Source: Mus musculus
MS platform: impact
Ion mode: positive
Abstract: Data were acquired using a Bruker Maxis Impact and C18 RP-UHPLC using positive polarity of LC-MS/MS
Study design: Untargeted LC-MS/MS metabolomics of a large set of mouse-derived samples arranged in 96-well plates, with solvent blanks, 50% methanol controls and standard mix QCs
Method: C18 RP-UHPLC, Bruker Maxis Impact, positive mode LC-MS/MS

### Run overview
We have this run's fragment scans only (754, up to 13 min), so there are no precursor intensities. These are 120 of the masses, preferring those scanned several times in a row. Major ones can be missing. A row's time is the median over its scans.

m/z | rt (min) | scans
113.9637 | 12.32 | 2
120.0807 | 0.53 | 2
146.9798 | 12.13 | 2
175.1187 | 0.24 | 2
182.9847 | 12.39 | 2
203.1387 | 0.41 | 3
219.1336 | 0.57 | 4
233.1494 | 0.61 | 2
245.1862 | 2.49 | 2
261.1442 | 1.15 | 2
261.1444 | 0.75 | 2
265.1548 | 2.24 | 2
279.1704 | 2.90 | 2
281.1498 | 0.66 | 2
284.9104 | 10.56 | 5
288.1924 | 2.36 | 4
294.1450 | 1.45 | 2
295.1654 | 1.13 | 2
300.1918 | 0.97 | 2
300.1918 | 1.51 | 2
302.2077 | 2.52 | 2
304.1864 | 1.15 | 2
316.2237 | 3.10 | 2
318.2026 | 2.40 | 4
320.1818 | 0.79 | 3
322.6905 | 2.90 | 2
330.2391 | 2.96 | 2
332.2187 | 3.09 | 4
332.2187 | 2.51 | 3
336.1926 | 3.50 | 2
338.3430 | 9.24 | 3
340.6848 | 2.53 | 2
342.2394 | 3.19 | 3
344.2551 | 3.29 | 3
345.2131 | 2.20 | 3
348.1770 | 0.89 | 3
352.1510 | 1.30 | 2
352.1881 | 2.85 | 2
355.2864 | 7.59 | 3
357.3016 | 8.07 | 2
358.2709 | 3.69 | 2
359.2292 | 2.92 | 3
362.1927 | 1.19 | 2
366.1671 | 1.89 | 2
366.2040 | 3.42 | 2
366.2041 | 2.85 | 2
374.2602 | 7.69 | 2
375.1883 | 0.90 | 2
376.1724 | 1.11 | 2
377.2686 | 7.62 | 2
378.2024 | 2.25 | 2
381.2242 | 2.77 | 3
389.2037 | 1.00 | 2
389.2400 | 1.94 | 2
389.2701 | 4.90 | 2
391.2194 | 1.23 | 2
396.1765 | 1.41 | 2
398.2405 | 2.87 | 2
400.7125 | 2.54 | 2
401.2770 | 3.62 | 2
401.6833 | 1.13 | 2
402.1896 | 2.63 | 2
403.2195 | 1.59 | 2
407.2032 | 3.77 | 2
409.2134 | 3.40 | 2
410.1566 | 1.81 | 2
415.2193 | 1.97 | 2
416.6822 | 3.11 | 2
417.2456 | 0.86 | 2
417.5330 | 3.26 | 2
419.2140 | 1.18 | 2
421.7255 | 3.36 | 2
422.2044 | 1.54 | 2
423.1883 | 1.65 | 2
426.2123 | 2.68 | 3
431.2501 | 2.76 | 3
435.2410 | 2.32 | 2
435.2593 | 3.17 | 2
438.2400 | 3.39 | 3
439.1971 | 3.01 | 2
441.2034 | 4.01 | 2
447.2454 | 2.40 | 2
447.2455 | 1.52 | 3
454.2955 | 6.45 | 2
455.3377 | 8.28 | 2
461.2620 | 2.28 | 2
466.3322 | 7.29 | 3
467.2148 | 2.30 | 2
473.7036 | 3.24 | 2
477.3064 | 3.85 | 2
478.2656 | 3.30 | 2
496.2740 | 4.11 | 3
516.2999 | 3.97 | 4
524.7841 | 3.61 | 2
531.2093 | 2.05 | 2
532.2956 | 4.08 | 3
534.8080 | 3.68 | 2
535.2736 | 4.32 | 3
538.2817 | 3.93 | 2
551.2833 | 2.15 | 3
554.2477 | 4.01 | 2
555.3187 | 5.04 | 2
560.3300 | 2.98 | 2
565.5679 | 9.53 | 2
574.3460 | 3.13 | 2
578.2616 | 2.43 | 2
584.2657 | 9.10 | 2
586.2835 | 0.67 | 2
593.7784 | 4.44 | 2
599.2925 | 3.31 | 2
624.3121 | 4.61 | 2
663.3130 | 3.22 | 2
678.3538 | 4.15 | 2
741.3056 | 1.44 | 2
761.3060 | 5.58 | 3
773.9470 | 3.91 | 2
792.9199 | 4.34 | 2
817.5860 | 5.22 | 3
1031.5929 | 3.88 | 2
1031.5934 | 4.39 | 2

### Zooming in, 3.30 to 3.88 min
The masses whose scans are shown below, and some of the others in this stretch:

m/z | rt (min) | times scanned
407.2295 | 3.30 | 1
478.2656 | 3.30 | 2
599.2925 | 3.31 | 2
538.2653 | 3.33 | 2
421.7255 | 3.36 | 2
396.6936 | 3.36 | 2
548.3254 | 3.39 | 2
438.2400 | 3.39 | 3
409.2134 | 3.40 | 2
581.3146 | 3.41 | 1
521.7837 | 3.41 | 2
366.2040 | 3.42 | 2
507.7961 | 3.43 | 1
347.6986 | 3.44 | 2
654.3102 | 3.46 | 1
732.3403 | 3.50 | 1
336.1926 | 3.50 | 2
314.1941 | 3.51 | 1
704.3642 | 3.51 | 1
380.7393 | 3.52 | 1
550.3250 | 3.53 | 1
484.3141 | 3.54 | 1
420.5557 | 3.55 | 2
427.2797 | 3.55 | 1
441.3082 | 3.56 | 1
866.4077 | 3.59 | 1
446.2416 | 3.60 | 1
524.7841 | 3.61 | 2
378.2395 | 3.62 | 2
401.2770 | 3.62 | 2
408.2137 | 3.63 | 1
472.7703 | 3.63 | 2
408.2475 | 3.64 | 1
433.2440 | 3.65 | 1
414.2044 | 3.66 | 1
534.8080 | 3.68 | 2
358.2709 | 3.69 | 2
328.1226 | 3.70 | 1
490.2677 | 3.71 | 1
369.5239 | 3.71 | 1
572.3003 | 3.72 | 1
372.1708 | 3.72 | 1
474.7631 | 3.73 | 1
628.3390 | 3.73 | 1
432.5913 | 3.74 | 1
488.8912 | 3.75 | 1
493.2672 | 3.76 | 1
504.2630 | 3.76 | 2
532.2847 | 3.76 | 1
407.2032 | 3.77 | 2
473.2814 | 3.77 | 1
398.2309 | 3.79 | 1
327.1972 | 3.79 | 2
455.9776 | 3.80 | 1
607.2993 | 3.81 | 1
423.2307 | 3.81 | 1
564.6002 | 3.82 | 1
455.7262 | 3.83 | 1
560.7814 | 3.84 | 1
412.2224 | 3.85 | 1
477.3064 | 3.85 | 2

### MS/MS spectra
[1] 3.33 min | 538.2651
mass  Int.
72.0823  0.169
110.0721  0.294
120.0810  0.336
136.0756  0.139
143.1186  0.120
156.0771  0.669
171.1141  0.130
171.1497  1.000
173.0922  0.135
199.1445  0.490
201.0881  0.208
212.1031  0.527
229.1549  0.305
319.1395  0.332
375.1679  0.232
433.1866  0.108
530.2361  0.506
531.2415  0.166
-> No formula scored well. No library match.

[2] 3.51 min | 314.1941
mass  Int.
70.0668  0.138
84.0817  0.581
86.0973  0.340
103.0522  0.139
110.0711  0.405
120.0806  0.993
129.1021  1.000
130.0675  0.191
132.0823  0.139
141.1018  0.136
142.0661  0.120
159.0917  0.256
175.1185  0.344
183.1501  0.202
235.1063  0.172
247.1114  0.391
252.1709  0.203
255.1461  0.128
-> Small ions: 159.0917 C10H11N2+, 142.0661 C10H8N+, 86.0973 C5H12N+, 84.0817 C5H10N+. No formula scored well. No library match.

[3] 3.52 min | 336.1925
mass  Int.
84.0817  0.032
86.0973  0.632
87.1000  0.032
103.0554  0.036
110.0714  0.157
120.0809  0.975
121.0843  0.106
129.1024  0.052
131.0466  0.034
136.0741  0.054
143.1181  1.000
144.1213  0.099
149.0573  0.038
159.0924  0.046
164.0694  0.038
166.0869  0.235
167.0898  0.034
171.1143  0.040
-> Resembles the [M+H]+ spectrum of Valylphenylalanine (CC(C)C(N)C(=O)NC(Cc1ccccc1)C(=O)O, m/z 265.1547); the precursor differs by +C3H5NO. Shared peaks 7, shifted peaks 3. Formula C17H25N3O4, [M+H]+. The link is tentative.
Annotated peaks: 103.0554 C8H7+; 143.1181 C7H15N2O+; 166.0869 C9H12NO2+

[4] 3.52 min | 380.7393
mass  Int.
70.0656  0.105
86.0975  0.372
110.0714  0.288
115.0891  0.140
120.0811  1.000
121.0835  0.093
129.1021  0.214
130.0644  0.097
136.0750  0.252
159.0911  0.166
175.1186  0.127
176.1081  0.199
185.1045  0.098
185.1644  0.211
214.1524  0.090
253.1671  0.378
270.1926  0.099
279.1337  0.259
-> Small ions: 86.0975 C5H12N+, 70.0656 C4H8N+. No formula scored well. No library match.

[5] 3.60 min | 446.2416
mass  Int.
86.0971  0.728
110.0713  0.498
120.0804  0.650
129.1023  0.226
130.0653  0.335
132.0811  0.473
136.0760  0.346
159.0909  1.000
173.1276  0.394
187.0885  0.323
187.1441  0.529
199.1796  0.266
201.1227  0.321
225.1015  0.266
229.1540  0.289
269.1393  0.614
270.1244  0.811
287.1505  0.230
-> Tentatively CCC(C)C(NC(=O)C(N)CCC(N)=O)C(=O)NC(Cc1c[nH]c2ccccc12)C(=O)O or a related isomer (C22H31N5O5, [M+H]+).
Annotated peaks: 86.0971 C5H12N+; 110.0713 C5H8N3+; 130.0653 C9H8N+; 132.0811 C9H10N+; 136.0760 C8H10NO+; 159.0909 C10H11N2+; 187.1441 C9H19N2O2+; 201.1227 C9H17N2O3+; 225.1015 C14H13N2O+; 229.1540 C11H21N2O3+; 270.1244 C15H16N3O2+; 287.1505 C15H19N4O2+

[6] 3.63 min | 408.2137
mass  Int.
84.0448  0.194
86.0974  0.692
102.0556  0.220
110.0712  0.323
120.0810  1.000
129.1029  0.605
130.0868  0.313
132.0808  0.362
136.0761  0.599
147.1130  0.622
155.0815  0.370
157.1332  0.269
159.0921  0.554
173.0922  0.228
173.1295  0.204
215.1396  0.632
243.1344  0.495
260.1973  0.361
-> Best ion formula, uncertain: C20H30N3O6+.
Annotated peaks: 84.0448 C4H6NO+; 86.0974 C5H12N+; 102.0556 C4H8NO2+; 110.0712 C5H8N3+; 130.0868 C6H12NO2+; 132.0808 C9H10N+; 136.0761 C8H10NO+; 147.1130 C6H15N2O2+; 155.0815 C7H11N2O2+; 157.1332 C8H17N2O+; 159.0921 C10H11N2+; 173.0922 C7H13N2O3+; 173.1295 C8H17N2O2+; 215.1396 C10H19N2O3+; 243.1344 C11H19N2O4+; 260.1973 C12H26N3O3+
Candidates for C20H29N3O6 [M+H]+, with the chance of each: Glu-Ile-Phe, CCC(C)C(NC(=O)C(N)CCC(=O)O)C(=O)NC(Cc1ccccc1)C(=O)O (0.20); Glu-Leu-Phe, CC(C)CC(NC(=O)C(N)CCC(=O)O)C(=O)NC(Cc1ccccc1)C(=O)O (0.03); something else (0.77)

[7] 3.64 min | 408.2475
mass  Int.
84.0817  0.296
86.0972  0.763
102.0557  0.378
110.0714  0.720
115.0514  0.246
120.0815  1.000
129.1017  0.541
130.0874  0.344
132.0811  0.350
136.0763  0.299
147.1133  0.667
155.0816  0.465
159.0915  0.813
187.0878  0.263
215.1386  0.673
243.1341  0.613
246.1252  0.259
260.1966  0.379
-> Small ions: 159.0915 C10H11N2+, 132.0811 C9H10N+, 130.0874 C6H12NO2+, 102.0557 C4H8NO2+, 86.0972 C5H12N+, 84.0817 C5H10N+. No formula scored well. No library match.

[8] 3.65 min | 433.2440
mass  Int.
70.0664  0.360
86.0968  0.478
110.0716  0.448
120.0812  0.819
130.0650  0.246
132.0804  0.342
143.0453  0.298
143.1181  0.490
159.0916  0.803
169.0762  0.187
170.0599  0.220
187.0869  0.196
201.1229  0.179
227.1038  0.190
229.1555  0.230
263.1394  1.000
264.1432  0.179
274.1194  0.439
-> Best ion formula, uncertain: C22H33N4O5+.
Annotated peaks: 70.0664 C4H8N+; 86.0968 C5H12N+; 110.0716 C5H8N3+; 130.0650 C9H8N+; 132.0804 C9H10N+; 143.0453 C5H7N2O3+; 143.1181 C7H15N2O+; 159.0916 C10H11N2+; 169.0762 C11H9N2+; 170.0599 C11H8NO+; 187.0869 C11H11N2O+; 201.1229 C9H17N2O3+; 227.1038 C10H15N2O4+; 229.1555 C11H21N2O3+; 263.1394 C14H19N2O3+; 274.1194 C14H16N3O3+

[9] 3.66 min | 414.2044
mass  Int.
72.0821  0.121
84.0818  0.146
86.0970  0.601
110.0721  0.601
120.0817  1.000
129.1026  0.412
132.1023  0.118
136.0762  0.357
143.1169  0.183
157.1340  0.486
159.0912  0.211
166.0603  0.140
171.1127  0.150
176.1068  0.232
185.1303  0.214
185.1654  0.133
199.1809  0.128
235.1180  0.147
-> Small ions: 86.0970 C5H12N+, 84.0818 C5H10N+, 72.0821 C4H10N+. Candidate ion formulas, none certain: C22H28N3O5+, score 0.44. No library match.

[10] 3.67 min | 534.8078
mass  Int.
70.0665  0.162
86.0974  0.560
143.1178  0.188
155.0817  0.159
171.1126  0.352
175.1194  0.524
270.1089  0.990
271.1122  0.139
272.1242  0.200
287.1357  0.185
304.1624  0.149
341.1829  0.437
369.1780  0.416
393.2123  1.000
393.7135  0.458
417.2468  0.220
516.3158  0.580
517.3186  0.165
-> Small ions: 86.0974 C5H12N+. No formula scored well. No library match.

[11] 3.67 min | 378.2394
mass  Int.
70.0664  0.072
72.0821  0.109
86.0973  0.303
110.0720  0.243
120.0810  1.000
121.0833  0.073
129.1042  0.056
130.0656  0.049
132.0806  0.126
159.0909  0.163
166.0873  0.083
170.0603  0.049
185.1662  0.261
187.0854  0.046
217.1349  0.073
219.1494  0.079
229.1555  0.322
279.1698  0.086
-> Tentatively Val-Phe-Ile, CCC(C)C(NC(=O)C(Cc1ccccc1)NC(=O)C(N)C(C)C)C(=O)O or a related isomer (C20H31N3O4, [M+H]+).
Annotated peaks: 70.0664 C4H8N+; 86.0973 C5H12N+; 110.0720 C5H8N3+; 130.0656 C9H8N+; 132.0806 C9H10N+; 159.0909 C10H11N2+; 166.0873 C9H12NO2+; 170.0603 C11H8NO+; 185.1662 C10H21N2O+; 217.1349 C13H17N2O+; 219.1494 C13H19N2O+; 229.1555 C11H21N2O3+; 279.1698 C15H23N2O3+

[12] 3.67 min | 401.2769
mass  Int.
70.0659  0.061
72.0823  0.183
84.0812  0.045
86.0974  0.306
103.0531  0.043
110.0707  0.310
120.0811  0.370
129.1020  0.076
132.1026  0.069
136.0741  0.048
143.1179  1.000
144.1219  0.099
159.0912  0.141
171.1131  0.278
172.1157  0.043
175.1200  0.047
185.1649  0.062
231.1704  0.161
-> Ion C19H37N4O5+, likely [M+H]+ of C19H36N4O5; structure open.
Annotated peaks: 70.0659 C4H8N+; 84.0812 C5H10N+; 86.0974 C5H12N+; 110.0707 C5H8N3+; 132.1026 C6H14NO2+; 143.1179 C7H15N2O+; 159.0912 C10H11N2+; 171.1131 C8H15N2O2+; 175.1200 C6H15N4O2+; 185.1649 C10H21N2O+; 231.1704 C11H23N2O3+
Candidates for C19H36N4O5 [M+H]+, with the chance of each: CC(C)CC(NC(=O)C(NC(=O)C(CC(C)C)NC(=O)CN)C(C)C)C(=O)O (in silico) (0.07); CCC(C)C(NC(=O)C(NC(=O)C(CC(C)C)NC(=O)CN)C(C)C)C(=O)O (in silico) (0.03); something else (0.90)

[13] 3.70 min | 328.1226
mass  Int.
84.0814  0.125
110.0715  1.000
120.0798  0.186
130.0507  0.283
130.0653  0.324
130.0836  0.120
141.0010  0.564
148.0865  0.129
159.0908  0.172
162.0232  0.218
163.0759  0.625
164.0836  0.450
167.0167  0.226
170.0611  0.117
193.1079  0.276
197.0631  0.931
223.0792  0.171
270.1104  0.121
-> Ion C15H22NO5S+, likely [M+H]+ of C15H21NO5S; structure open. Likely class: Carboxylic acids and derivatives. A better scan would help confirm this.
Annotated peaks: 84.0814 C5H10N+; 130.0507 C5H8NO3+; 130.0653 C9H8N+; 141.0010 C6H5O2S+; 162.0232 C5H8NO3S+; 163.0759 C10H11O2+; 164.0836 C10H12O2+•; 167.0167 C8H7O2S+; 170.0611 C11H8NO+; 193.1079 C8H17O5+; 197.0631 C10H13O2S+; 223.0792 C12H15O2S+

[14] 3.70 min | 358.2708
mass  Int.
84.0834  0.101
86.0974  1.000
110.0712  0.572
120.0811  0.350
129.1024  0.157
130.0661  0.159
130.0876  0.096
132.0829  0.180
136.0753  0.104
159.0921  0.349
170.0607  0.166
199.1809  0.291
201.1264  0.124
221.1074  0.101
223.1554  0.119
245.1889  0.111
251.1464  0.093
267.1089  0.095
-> Ion C18H36N3O4+, likely [M+H]+ of C18H35N3O4; structure open. A better scan would help confirm this.
Annotated peaks: 86.0974 C5H12N+; 110.0712 C5H8N3+; 130.0661 C9H8N+; 130.0876 C6H12NO2+; 136.0753 C8H10NO+; 159.0921 C10H11N2+; 170.0607 C11H8NO+; 199.1809 C11H23N2O+; 223.1554 C13H21NO2+•
Candidates for C18H35N3O4 [M+H]+, with the chance of each: Leu-leu-leu, CC(C)CC(N)C(=O)NC(CC(C)C)C(=O)NC(CC(C)C)C(=O)O (0.12); Leu-Leu-Ile, CCC(C)C(NC(=O)C(CC(C)C)NC(=O)C(N)CC(C)C)C(=O)O (0.03); Ile-Ile-Ile, CCC(C)C(N)C(=O)NC(C(=O)NC(C(=O)O)C(C)CC)C(C)CC (0.03); something else (0.82)

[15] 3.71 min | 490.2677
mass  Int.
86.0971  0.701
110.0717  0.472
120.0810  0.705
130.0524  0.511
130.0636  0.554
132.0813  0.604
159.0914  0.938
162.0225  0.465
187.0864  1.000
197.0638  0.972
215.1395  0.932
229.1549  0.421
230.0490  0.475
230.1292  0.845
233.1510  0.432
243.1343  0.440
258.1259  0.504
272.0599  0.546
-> Ion C24H36N5O6+, likely [M+H]+ of C24H35N5O6; structure open.
Annotated peaks: 86.0971 C5H12N+; 110.0717 C5H8N3+; 130.0524 C8H6N2+•; 132.0813 C9H10N+; 159.0914 C10H11N2+; 187.0864 C11H11N2O+; 215.1395 C10H19N2O3+; 229.1549 C11H21N2O3+; 230.1292 C13H16N3O+; 233.1510 C10H21N2O4+; 243.1343 C11H19N2O4+

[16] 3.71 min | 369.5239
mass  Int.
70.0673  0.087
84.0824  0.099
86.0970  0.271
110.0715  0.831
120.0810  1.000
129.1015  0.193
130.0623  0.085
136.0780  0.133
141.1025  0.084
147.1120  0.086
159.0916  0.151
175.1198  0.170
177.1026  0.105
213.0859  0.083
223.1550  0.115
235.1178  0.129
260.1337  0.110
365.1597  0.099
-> Small ions: 159.0916 C10H11N2+, 147.1120 C6H15N2O2+, 86.0970 C5H12N+. No formula scored well. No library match.

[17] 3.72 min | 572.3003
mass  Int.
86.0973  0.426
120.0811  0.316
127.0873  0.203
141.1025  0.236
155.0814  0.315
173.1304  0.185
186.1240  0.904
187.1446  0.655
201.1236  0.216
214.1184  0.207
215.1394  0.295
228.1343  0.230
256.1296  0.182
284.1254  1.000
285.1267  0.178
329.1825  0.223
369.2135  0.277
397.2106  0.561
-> Small ions: 86.0973 C5H12N+. No formula scored well. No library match.

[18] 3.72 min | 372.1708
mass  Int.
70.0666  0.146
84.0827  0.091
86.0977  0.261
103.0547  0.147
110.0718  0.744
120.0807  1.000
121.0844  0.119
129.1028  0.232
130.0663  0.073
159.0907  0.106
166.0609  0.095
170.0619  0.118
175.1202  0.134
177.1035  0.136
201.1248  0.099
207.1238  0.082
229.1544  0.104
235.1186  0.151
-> Small ions: 130.0663 C9H8N+, 103.0547 C8H7+, 86.0977 C5H12N+. No formula scored well. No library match.

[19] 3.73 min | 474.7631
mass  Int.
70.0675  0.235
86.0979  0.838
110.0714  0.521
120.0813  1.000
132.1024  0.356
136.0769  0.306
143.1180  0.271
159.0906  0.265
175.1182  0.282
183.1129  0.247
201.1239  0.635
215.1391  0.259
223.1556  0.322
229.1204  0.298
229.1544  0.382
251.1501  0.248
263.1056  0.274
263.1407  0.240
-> Small ions: 136.0769 C8H10NO+. No formula scored well. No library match.

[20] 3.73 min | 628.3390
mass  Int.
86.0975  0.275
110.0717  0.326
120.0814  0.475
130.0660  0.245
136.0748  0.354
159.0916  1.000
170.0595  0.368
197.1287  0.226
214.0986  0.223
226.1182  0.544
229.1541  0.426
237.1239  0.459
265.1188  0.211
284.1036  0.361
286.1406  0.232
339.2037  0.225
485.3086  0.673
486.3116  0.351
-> Small ions: 159.0916 C10H11N2+, 130.0660 C9H8N+, 86.0975 C5H12N+. No formula scored well. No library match.

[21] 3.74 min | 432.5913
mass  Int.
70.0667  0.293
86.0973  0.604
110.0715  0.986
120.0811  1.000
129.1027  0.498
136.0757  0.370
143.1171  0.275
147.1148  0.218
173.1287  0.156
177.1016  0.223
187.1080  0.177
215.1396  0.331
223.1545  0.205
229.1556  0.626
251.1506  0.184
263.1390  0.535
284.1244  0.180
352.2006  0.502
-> Small ions: 86.0973 C5H12N+. No formula scored well. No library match.

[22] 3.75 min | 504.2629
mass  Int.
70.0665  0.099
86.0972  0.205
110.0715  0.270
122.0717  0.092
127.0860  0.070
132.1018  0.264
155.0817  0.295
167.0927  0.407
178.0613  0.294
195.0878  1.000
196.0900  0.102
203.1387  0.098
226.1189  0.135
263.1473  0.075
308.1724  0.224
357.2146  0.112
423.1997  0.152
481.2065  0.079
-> Small ions: 86.0972 C5H12N+. No formula scored well. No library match.

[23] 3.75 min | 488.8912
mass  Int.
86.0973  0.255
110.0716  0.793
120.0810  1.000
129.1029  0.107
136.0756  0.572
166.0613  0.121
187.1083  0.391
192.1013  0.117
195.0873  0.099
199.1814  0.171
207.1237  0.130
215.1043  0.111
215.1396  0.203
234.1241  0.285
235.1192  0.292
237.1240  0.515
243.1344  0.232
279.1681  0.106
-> Small ions: 86.0973 C5H12N+. No formula scored well. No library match.

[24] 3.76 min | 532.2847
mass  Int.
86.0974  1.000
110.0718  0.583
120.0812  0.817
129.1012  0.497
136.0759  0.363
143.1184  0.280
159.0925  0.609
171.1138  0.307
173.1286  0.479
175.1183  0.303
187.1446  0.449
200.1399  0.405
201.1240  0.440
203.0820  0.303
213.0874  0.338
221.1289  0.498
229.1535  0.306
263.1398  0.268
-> Small ions: 86.0974 C5H12N+. No formula scored well. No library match.

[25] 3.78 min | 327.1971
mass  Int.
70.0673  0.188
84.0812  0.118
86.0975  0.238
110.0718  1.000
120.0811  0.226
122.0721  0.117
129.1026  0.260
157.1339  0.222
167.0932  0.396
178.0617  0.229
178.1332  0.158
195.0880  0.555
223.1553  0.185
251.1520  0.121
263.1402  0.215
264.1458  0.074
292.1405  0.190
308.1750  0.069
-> Small ions: 86.0975 C5H12N+, 84.0812 C5H10N+. No formula scored well. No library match.

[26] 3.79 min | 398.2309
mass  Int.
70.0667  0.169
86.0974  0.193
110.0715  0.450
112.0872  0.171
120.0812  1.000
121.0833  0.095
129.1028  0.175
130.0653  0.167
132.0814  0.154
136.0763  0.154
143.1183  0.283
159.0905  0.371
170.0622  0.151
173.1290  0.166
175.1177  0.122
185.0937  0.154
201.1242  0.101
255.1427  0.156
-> Small ions: 132.0814 C9H10N+, 130.0653 C9H8N+, 86.0974 C5H12N+. No formula scored well. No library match.

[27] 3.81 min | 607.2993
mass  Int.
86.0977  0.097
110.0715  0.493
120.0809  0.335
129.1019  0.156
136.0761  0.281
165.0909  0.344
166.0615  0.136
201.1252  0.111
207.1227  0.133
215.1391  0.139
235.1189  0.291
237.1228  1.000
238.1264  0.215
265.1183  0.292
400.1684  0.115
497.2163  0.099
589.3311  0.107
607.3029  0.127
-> Small ions: 86.0977 C5H12N+. No formula scored well. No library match.

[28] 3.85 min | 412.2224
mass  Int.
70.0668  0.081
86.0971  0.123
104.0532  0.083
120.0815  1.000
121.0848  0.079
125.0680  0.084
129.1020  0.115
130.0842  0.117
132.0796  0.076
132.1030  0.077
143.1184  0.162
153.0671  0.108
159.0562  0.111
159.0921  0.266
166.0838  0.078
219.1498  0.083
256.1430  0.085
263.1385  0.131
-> Ion C23H30N3O4+, likely [M+H]+ of C23H29N3O4; structure open.
Annotated peaks: 86.0971 C5H12N+; 132.1030 C6H14NO2+; 143.1184 C7H15N2O+; 153.0671 C7H9N2O2+; 159.0562 C9H7N2O+; 159.0921 C10H11N2+; 219.1498 C13H19N2O+; 263.1385 C14H19N2O3+
Candidates for C23H29N3O4 [M+H]+, with the chance of each: Val-Phe-Phe, CC(C)C(N)C(=O)NC(Cc1ccccc1)C(=O)NC(Cc1ccccc1)C(=O)O (0.11); Phe-Phe-Val, CC(C)C(NC(=O)C(Cc1ccccc1)NC(=O)C(N)Cc1ccccc1)C(=O)O (0.07); Phe-Val-Phe, CC(C)C(NC(=O)C(N)Cc1ccccc1)C(=O)NC(Cc1ccccc1)C(=O)O (0.05); something else (0.77)

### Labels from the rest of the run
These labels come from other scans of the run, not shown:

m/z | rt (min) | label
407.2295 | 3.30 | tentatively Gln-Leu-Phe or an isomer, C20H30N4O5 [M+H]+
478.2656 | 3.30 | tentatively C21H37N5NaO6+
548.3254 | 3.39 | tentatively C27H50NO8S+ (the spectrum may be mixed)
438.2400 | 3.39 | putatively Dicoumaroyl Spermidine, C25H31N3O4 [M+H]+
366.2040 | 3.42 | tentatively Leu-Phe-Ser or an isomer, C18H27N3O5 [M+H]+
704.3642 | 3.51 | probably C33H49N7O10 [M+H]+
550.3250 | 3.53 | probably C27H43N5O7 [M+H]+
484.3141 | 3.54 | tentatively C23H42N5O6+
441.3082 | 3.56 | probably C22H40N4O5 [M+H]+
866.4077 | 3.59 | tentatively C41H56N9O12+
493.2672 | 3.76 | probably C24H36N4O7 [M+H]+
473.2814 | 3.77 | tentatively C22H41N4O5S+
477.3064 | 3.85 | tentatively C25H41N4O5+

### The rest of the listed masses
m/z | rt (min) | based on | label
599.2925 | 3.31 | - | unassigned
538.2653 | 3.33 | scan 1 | unassigned
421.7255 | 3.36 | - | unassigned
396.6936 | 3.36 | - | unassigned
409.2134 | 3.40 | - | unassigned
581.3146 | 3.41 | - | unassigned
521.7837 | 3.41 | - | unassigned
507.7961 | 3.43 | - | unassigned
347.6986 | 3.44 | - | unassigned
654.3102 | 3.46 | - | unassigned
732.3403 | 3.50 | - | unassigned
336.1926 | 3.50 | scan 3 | probably C17H25N3O4 [M+H]+
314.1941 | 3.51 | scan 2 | unassigned
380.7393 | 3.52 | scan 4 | unassigned
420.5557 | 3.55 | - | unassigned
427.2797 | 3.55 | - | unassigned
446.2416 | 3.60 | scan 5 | tentatively CCC(C)C(NC(=O)C(N)CCC(N)=O)C(=O)NC(Cc1c[nH]c2ccccc12)C(=O)O or an isomer, C22H31N5O5 [M+H]+
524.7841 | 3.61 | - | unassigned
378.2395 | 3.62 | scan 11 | tentatively Val-Phe-Ile or an isomer, C20H31N3O4 [M+H]+
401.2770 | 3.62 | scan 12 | probably C19H36N4O5 [M+H]+
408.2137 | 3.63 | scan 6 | tentatively C20H30N3O6+
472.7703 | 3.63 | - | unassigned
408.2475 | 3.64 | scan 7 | unassigned
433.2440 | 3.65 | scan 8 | tentatively C22H33N4O5+
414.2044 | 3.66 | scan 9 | unassigned
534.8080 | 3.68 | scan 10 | unassigned
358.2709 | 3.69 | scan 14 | probably C18H35N3O4 [M+H]+
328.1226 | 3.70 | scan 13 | probably C15H21NO5S [M+H]+
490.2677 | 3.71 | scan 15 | probably C24H35N5O6 [M+H]+
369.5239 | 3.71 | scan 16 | unassigned
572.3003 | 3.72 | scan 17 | unassigned
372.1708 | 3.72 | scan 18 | unassigned
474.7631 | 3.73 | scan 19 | unassigned
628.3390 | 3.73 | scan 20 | unassigned
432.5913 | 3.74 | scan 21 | unassigned
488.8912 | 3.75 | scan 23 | unassigned
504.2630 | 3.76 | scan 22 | unassigned
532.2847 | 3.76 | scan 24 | unassigned
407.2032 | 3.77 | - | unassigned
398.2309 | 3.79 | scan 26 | unassigned
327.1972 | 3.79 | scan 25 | unassigned
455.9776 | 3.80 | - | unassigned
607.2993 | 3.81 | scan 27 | unassigned
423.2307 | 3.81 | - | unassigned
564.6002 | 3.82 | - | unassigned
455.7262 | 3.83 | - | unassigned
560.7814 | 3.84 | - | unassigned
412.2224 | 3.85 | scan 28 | probably C23H29N3O4 [M+H]+